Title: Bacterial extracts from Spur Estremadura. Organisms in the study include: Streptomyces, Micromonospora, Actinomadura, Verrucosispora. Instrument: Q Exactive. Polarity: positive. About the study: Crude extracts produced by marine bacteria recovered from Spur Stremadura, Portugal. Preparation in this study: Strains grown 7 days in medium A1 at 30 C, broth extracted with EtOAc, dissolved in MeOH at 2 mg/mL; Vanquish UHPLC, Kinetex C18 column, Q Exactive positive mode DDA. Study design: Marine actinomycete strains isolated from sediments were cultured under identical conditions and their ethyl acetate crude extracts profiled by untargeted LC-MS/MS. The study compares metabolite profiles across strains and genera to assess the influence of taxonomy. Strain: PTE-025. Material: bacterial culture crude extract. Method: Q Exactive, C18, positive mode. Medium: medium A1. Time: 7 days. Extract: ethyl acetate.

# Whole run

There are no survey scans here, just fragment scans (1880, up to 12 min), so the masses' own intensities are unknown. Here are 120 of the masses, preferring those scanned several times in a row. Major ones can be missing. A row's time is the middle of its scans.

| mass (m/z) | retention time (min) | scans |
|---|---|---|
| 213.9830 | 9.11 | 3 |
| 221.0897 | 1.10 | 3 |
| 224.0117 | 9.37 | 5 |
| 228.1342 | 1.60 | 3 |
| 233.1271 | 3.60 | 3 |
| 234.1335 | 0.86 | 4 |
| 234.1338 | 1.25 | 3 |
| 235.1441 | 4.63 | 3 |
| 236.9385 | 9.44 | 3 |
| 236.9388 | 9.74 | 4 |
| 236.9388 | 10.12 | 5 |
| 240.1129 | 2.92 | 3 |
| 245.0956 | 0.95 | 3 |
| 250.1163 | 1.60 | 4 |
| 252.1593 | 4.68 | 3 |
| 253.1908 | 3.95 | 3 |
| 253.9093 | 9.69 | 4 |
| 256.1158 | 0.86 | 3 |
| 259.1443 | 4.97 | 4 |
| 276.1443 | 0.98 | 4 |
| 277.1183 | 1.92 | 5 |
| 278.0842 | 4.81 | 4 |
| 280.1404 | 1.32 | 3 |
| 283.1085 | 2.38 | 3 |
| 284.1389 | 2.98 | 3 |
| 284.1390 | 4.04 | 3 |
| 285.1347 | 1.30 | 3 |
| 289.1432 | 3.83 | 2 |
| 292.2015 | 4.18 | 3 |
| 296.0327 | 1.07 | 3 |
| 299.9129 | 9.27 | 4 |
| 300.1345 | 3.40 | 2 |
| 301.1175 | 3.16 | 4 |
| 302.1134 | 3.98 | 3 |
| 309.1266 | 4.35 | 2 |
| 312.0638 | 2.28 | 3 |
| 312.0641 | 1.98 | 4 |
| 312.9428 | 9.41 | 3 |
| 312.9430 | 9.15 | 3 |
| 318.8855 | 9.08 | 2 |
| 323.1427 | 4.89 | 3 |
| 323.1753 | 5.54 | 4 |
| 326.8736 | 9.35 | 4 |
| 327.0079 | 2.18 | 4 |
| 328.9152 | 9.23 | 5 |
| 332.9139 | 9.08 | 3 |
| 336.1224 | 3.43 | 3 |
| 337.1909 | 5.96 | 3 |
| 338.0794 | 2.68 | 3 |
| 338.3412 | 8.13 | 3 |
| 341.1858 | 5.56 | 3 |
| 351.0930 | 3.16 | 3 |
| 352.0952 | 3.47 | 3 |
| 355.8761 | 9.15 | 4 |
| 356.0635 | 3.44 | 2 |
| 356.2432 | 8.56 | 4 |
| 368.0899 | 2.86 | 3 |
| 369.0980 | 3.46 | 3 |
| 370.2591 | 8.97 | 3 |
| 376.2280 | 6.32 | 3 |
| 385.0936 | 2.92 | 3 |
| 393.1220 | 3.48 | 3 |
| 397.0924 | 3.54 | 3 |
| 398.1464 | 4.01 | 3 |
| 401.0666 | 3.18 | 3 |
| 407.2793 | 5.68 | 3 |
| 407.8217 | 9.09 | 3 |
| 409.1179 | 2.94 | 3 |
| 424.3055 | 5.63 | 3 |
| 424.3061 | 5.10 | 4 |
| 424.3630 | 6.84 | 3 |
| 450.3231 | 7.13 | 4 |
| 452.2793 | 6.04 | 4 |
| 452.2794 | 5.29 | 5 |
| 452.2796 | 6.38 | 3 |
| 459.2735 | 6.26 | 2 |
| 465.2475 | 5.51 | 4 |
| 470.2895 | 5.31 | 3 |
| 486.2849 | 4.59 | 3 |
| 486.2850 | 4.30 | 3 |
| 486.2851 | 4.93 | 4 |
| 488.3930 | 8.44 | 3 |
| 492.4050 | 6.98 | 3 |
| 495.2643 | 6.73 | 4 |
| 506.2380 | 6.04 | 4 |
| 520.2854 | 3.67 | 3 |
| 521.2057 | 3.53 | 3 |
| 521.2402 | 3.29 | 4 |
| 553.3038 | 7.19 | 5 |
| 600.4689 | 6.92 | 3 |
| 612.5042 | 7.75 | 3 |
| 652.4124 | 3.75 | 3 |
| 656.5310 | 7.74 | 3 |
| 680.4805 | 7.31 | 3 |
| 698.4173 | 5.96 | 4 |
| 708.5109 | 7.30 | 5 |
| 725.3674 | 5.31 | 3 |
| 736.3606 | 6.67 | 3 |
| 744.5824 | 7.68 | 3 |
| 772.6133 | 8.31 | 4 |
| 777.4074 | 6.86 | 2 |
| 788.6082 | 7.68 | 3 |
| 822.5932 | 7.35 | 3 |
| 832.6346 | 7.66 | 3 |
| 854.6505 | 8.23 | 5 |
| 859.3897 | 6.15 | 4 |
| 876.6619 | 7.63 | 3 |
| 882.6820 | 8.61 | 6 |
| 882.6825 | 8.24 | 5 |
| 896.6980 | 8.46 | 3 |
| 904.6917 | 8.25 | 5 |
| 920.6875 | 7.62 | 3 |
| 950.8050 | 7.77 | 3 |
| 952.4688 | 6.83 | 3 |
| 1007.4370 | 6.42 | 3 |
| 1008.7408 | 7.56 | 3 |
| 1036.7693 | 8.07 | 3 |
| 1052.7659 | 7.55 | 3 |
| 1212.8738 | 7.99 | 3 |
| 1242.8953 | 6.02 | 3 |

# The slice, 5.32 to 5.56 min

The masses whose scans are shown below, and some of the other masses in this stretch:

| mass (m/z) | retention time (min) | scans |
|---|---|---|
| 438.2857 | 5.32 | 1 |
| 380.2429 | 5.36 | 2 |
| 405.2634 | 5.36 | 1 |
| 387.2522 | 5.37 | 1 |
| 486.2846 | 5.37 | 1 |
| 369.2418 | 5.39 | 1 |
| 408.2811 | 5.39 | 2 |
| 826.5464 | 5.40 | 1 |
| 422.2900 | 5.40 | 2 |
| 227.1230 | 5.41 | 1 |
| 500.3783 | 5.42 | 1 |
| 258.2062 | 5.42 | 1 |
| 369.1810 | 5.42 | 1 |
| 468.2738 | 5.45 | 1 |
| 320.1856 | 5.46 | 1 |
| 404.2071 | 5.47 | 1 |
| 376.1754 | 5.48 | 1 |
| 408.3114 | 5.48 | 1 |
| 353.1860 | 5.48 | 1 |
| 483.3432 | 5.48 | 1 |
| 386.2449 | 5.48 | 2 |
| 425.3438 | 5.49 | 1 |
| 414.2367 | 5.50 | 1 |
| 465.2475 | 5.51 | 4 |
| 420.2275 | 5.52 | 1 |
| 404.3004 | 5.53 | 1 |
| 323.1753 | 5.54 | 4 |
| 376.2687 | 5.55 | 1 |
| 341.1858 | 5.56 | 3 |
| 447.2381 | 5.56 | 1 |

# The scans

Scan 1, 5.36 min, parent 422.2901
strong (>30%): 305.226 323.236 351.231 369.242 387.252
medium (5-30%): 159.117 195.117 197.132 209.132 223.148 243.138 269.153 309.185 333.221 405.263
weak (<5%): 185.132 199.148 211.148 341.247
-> Tentatively 3a-7,12-diketo-cholanic-acid, CC(CCC(=O)O)C1CCC2C3C(=O)CC4CC(O)CCC4(C)C3CC(=O)C12C or a related isomer (C24H36O5, [M+NH4]+). Confidence 0.69. Class: Steroids and steroid derivatives.
Assigned peaks: 159.117 C12H15+; 185.132 C14H17+; 195.117 C15H15+; 197.132 C15H17+; 199.148 C15H19+; 209.132 C16H17+; 211.148 C16H19+; 223.148 C17H19+; 305.226 C23H29+; 309.185 C21H25O2+; 323.236 C23H31O+; 333.221 C24H29O+; 341.247 C23H33O2+; 351.231 C24H31O2+; 369.242 C24H33O3+; 387.252 C24H35O4+; 405.263 C24H37O5+
Candidates for C24H36O5 [M+NH4]+, with the chance of each: 3a-7,12-diketo-cholanic-acid, CC(CCC(=O)O)C1CCC2C3C(=O)CC4CC(O)CCC4(C)C3CC(=O)C12C 46%; not listed 54%

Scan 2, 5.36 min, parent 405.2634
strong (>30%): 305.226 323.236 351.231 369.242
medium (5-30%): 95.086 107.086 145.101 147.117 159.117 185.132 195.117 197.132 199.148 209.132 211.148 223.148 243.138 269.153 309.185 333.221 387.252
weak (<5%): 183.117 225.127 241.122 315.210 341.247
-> Elutes with scan 1, and the two masses fit one molecule, C24H36O5, as [M+NH4]+ there and [M+H]+ here. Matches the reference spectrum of 3a-7,12-diketo-cholanic-acid. Formula C24H36O5, ion [M+H]+, structure CC(CCC(=O)O)C1CCC2C3C(=O)CC4CC(O)CCC4(C)C3CC(=O)C12C.
Assigned peaks: 95.086 C7H11+; 107.086 C8H11+; 145.101 C11H13+; 147.117 C11H15+; 159.117 C12H15+; 183.117 C14H15+; 185.132 C14H17+; 195.117 C15H15+; 197.132 C15H17+; 199.148 C15H19+; 209.132 C16H17+; 211.148 C16H19+; 243.138 C16H19O2+; 305.226 C23H29+; 309.185 C21H25O2+; 323.236 C23H31O+; 333.221 C24H29O+; 341.247 C23H33O2+; 351.231 C24H31O2+; 369.242 C24H33O3+; 387.252 C24H35O4+

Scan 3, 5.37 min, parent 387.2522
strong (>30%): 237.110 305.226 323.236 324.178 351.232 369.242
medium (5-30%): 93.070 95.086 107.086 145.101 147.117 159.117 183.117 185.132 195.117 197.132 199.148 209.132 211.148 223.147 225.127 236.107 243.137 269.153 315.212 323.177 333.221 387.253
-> Comes out with scan 2, and the two masses fit one molecule, C24H36O5, as [M+H]+ there and [M+H-H2O]+ here. The ion is then C24H35O4+.
Assigned peaks: 93.070 C7H9+; 95.086 C7H11+; 107.086 C8H11+; 145.101 C11H13+; 147.117 C11H15+; 159.117 C12H15+; 183.117 C14H15+; 185.132 C14H17+; 195.117 C15H15+; 197.132 C15H17+; 199.148 C15H19+; 209.132 C16H17+; 211.148 C16H19+; 223.147 C17H19+; 225.127 C16H17O+; 243.137 C16H19O2+; 269.153 C18H21O2+; 305.226 C23H29+; 315.212 C24H27+; 323.236 C23H31O+; 333.221 C24H29O+; 351.232 C24H31O2+; 369.242 C24H33O3+; 387.253 C24H35O4+ precursor

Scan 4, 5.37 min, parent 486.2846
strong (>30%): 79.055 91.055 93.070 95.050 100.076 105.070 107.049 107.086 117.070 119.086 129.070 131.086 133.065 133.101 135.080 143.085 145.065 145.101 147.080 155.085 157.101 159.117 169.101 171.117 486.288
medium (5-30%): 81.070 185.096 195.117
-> C28H40NO6+; most likely C28H39NO6 as [M+H]+. No structure assigned. Confidence 0.80.
Assigned peaks: 79.055 C6H7+; 81.070 C6H9+; 91.055 C7H7+; 93.070 C7H9+; 95.050 C6H7O+; 100.076 C5H10NO+; 105.070 C8H9+; 107.049 C7H7O+; 107.086 C8H11+; 117.070 C9H9+; 119.086 C9H11+; 129.070 C10H9+; 131.086 C10H11+; 133.065 C9H9O+; 133.101 C10H13+; 135.080 C9H11O+; 143.085 C11H11+; 145.065 C10H9O+; 145.101 C11H13+; 147.080 C10H11O+; 155.085 C12H11+; 157.101 C12H13+; 159.117 C12H15+; 169.101 C13H13+; 171.117 C13H15+; 185.096 C13H13O+; 195.117 C15H15+; 486.288 C28H40NO6+ precursor

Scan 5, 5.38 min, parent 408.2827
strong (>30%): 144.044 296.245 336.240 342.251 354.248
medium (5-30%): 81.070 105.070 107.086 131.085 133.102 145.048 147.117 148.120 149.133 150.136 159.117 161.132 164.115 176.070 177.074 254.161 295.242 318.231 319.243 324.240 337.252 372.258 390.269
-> Small ions: 161.132 C12H17+, 159.117 C12H15+, 149.133 C11H17+, 147.117 C11H15+, 133.102 C10H13+, 131.085 C10H11+, 107.086 C8H11+, 105.070 C8H9+, 81.070 C6H9+.

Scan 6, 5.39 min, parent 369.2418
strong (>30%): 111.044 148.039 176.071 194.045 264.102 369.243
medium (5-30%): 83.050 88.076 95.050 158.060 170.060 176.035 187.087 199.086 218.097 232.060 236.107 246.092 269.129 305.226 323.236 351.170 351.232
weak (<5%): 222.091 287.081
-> Composition C24H33O3+; not identified further. Possibly formed in the source. Much of the strong signal is not assigned to this ion.

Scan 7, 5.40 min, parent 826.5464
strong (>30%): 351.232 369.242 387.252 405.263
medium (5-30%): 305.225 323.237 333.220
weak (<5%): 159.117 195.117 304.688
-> Elutes with scan 2, and the two masses fit one molecule, C24H36O5, as [M+H]+ there and [2M+NH4]+ here. Tentatively 3a-7,12-diketo-cholanic-acid, CC(CCC(=O)O)C1CCC2C3C(=O)CC4CC(O)CCC4(C)C3CC(=O)C12C or a related isomer (C24H36O5, [2M+NH4]+). Another ion of the same compound would help confirm this. Confidence 0.65.
Assigned peaks: 159.117 C12H15+; 195.117 C15H15+; 305.225 C23H29+; 323.237 C23H31O+; 333.220 C24H29O+; 351.232 C24H31O2+; 369.242 C24H33O3+; 387.252 C24H35O4+; 405.263 C24H37O5+

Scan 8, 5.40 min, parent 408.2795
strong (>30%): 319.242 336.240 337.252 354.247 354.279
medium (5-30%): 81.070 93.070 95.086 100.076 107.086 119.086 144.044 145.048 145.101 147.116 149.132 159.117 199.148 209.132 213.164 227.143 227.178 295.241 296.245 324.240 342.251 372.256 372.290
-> Mass differences fit 3 H2O to 354.247. Small ions: 159.117 C12H15+, 149.132 C11H17+, 147.116 C11H15+, 145.101 C11H13+, 119.086 C9H11+, 107.086 C8H11+, 100.076 C5H10NO+, 95.086 C7H11+, 93.070 C7H9+, 81.070 C6H9+.

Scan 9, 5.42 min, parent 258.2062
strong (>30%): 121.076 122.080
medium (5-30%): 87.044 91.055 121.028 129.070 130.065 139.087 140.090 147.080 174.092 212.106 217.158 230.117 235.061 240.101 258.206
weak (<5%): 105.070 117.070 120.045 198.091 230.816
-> Small ions: 87.044 C4H7O2+.

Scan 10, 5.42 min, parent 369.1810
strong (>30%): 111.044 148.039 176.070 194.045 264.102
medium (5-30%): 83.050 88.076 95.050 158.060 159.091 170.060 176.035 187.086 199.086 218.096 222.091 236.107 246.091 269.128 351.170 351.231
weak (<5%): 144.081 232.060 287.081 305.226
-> C21H25N2O4+; most likely C21H24N2O4 as [M+H]+. No structure assigned. Confidence 0.99.
Assigned peaks: 83.050 C5H7O+; 88.076 C4H10NO+; 95.050 C6H7O+; 111.044 C6H7O2+; 144.081 C10H10N+; 148.039 C8H6NO2+; 158.060 C10H8NO+; 159.091 C10H11N2+; 170.060 C11H8NO+; 176.035 C9H6NO3+; 176.070 C10H10NO2+; 187.086 C11H11N2O+; 194.045 C9H8NO4+; 199.086 C12H11N2O+; 218.096 C16H12N+; 222.091 C15H12NO+; 232.060 C12H10NO4+; 236.107 C16H14NO+; 264.102 C17H14NO2+; 269.128 C16H17N2O2+; 351.170 C21H23N2O3+

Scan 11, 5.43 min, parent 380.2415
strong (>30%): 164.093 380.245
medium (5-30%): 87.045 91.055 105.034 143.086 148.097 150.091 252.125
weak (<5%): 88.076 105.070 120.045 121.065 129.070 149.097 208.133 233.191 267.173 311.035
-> Small ions: 149.097 C10H13O+, 148.097 C6H14NO3+, 143.086 C11H11+, 105.070 C8H9+, 91.055 C7H7+, 88.076 C4H10NO+, 87.045 C4H7O2+. Possible markers: 91.055 (benzyl or tropylium).

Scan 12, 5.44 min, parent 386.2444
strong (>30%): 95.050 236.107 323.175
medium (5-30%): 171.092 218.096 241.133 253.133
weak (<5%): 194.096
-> Small ions: 171.092 C11H11N2+, 95.050 C6H7O+. Formula candidates: C22H32N3O3+, score 0.26.

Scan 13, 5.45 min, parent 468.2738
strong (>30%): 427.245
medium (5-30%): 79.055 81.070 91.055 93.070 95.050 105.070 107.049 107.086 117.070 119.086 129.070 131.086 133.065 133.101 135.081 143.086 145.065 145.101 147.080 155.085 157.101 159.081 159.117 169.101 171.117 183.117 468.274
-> Composition C28H38NO5+; not identified further. Confidence 0.99.
Assigned peaks: 79.055 C6H7+; 81.070 C6H9+; 91.055 C7H7+; 93.070 C7H9+; 95.050 C6H7O+; 105.070 C8H9+; 107.049 C7H7O+; 107.086 C8H11+; 117.070 C9H9+; 119.086 C9H11+; 129.070 C10H9+; 131.086 C10H11+; 133.065 C9H9O+; 133.101 C10H13+; 135.081 C9H11O+; 143.086 C11H11+; 145.065 C10H9O+; 145.101 C11H13+; 147.080 C10H11O+; 155.085 C12H11+; 157.101 C12H13+; 159.081 C11H11O+; 159.117 C12H15+; 169.101 C13H13+; 171.117 C13H15+; 183.117 C14H15+; 468.274 C28H38NO5+ precursor
Candidates for C28H39NO6 [M+H-H2O]+, with the chance of each: Dracolactam B, CC1=CC=CC2OC(CC2O)C(O)C(O)C(C)C=CC=CC=CC(=O)NC(C)CC(O)C=CC=C1 10%; not listed 90%

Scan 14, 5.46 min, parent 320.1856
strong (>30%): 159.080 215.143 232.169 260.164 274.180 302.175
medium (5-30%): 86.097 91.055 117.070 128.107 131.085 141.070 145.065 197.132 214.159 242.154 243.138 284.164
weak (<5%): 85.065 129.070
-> C18H26NO4+; most likely C18H25NO4 as [M+H]+. No structure assigned. Confidence 0.98.
Assigned peaks: 85.065 C5H9O+; 86.097 C5H12N+; 91.055 C7H7+; 117.070 C9H9+; 128.107 C7H14NO+; 129.070 C10H9+; 131.085 C10H11+; 141.070 C11H9+; 145.065 C10H9O+; 159.080 C11H11O+; 197.132 C15H17+; 214.159 C15H20N+; 215.143 C15H19O+; 232.169 C15H22NO+; 242.154 C16H20NO+; 243.138 C16H19O2+; 260.164 C16H22NO2+; 274.180 C17H24NO2+; 284.164 C18H22NO2+; 302.175 C18H24NO3+
Candidates for C18H25NO4 [M+H]+, with the chance of each: CC(=O)NC(CC(C)C)C(=O)CC(Cc1ccccc1)C(=O)O (in silico) 13%; not listed 87%

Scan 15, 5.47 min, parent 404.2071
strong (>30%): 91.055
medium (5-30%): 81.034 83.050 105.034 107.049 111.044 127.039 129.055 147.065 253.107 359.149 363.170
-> Composition C22H30NO6+; not identified further. Confidence 0.94.
Assigned peaks: 81.034 C5H5O+; 83.050 C5H7O+; 91.055 C7H7+; 105.034 C7H5O+; 107.049 C7H7O+; 111.044 C6H7O2+; 127.039 C6H7O3+; 129.055 C6H9O3+; 147.065 C6H11O4+; 253.107 C13H17O5+; 359.149 C20H23O6+

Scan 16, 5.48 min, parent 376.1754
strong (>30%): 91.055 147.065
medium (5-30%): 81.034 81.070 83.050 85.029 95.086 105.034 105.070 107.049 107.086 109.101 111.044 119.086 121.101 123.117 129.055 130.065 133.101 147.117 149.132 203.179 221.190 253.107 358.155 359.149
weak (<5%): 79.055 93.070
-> C20H26NO6+; most likely C20H22O6 as [M+NH4]+. No structure assigned. Confidence 0.91.
Assigned peaks: 79.055 C6H7+; 81.034 C5H5O+; 81.070 C6H9+; 83.050 C5H7O+; 85.029 C4H5O2+; 91.055 C7H7+; 93.070 C7H9+; 95.086 C7H11+; 105.034 C7H5O+; 105.070 C8H9+; 107.049 C7H7O+; 107.086 C8H11+; 109.101 C8H13+; 111.044 C6H7O2+; 119.086 C9H11+; 121.101 C9H13+; 123.117 C9H15+; 129.055 C6H9O3+; 133.101 C10H13+; 147.065 C6H11O4+; 147.117 C11H15+; 149.132 C11H17+; 203.179 C15H23+; 253.107 C13H17O5+; 359.149 C20H23O6+
Candidates for C20H22O6 [M+NH4]+, with the chance of each: OCC(O)C1OC(c2ccccc2)OC2COC(c3ccccc3)OC21 15%; OCC1OC(c2ccccc2)OC2C(CO)OC(c3ccccc3)OC12 9%; OCC1OC(c2ccccc2)OCC(O)C2OC(c3ccccc3)OC12 6%; OC1COC(c2ccccc2)OCC2OC(c3ccccc3)OC2C1O 5%; OC1COC(c2ccccc2)OC(C2COC(c3ccccc3)O2)C1O 5%; not listed 60%

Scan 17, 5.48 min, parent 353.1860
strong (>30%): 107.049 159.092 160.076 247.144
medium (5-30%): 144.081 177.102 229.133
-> C21H25N2O3+; most likely C21H24N2O3 as [M+H]+. No structure assigned. Confidence 0.98.
Assigned peaks: 107.049 C7H7O+; 144.081 C10H10N+; 159.092 C10H11N2+; 160.076 C10H10NO+; 177.102 C10H13N2O+; 229.133 C14H17N2O+; 247.144 C14H19N2O2+

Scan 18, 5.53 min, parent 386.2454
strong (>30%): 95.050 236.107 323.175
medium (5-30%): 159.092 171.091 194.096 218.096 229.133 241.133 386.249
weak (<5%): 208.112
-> Small ions: 171.091 C11H11N2+, 159.092 C10H11N2+, 95.050 C6H7O+.

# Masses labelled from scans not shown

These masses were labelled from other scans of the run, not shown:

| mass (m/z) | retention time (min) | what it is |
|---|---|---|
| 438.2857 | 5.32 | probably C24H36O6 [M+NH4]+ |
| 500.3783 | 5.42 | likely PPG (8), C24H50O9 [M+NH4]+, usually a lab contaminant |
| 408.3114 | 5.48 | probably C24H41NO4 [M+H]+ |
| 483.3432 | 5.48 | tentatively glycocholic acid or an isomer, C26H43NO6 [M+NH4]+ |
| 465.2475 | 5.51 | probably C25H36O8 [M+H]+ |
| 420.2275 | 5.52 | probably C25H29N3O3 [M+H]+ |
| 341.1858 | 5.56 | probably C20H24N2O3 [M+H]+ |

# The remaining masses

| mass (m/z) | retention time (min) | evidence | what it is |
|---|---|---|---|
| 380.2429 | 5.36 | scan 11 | not assigned |
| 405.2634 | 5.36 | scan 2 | putatively 3a-7,12-diketo-cholanic-acid, C24H36O5 [M+H]+ |
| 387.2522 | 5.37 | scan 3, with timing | probably [M+H-H2O]+ of the molecule that gives 405.2634 (putatively 3a-7,12-diketo-cholanic-acid) |
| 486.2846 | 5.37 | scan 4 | probably C28H39NO6 [M+H]+ |
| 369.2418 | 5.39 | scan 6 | probably C24H33O3+ (the spectrum may be mixed) |
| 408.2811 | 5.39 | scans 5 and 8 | not assigned |
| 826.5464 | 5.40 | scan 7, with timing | probably [2M+NH4]+ of the molecule that gives 405.2634 (putatively 3a-7,12-diketo-cholanic-acid) |
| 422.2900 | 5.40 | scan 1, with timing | probably [M+NH4]+ of the molecule that gives 405.2634 (putatively 3a-7,12-diketo-cholanic-acid) |
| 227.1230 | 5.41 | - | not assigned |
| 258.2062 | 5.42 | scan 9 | not assigned |
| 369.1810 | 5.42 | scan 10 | probably C21H24N2O4 [M+H]+ |
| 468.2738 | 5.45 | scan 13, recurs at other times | C28H38NO5+ (perhaps background, or a peak's tail) |
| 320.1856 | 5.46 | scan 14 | probably C18H25NO4 [M+H]+ |
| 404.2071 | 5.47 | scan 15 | C22H30NO6+ |
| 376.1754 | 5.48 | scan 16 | probably C20H22O6 [M+NH4]+ |
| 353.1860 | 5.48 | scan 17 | probably C21H24N2O3 [M+H]+ |
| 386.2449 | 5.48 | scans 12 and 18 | not assigned |
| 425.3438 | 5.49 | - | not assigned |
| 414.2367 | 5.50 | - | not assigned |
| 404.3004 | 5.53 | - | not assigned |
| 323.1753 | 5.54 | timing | probably [M+H-H2O]+ of the molecule that gives 341.1858 (C20H24N2O3) |
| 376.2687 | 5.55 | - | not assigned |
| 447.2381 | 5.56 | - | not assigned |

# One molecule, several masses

- At 5.36 min, 4 masses probably come from one molecule, putatively 3a-7,12-diketo-cholanic-acid (C24H36O5): 405.2634 [M+H]+, 422.2900 [M+NH4]+, 387.2522 [M+H-H2O]+ and 826.5464 [2M+NH4]+.
- At 5.56 min, 2 masses probably come from one molecule, C20H24N2O3: 341.1858 [M+H]+ and 323.1753 [M+H-H2O]+.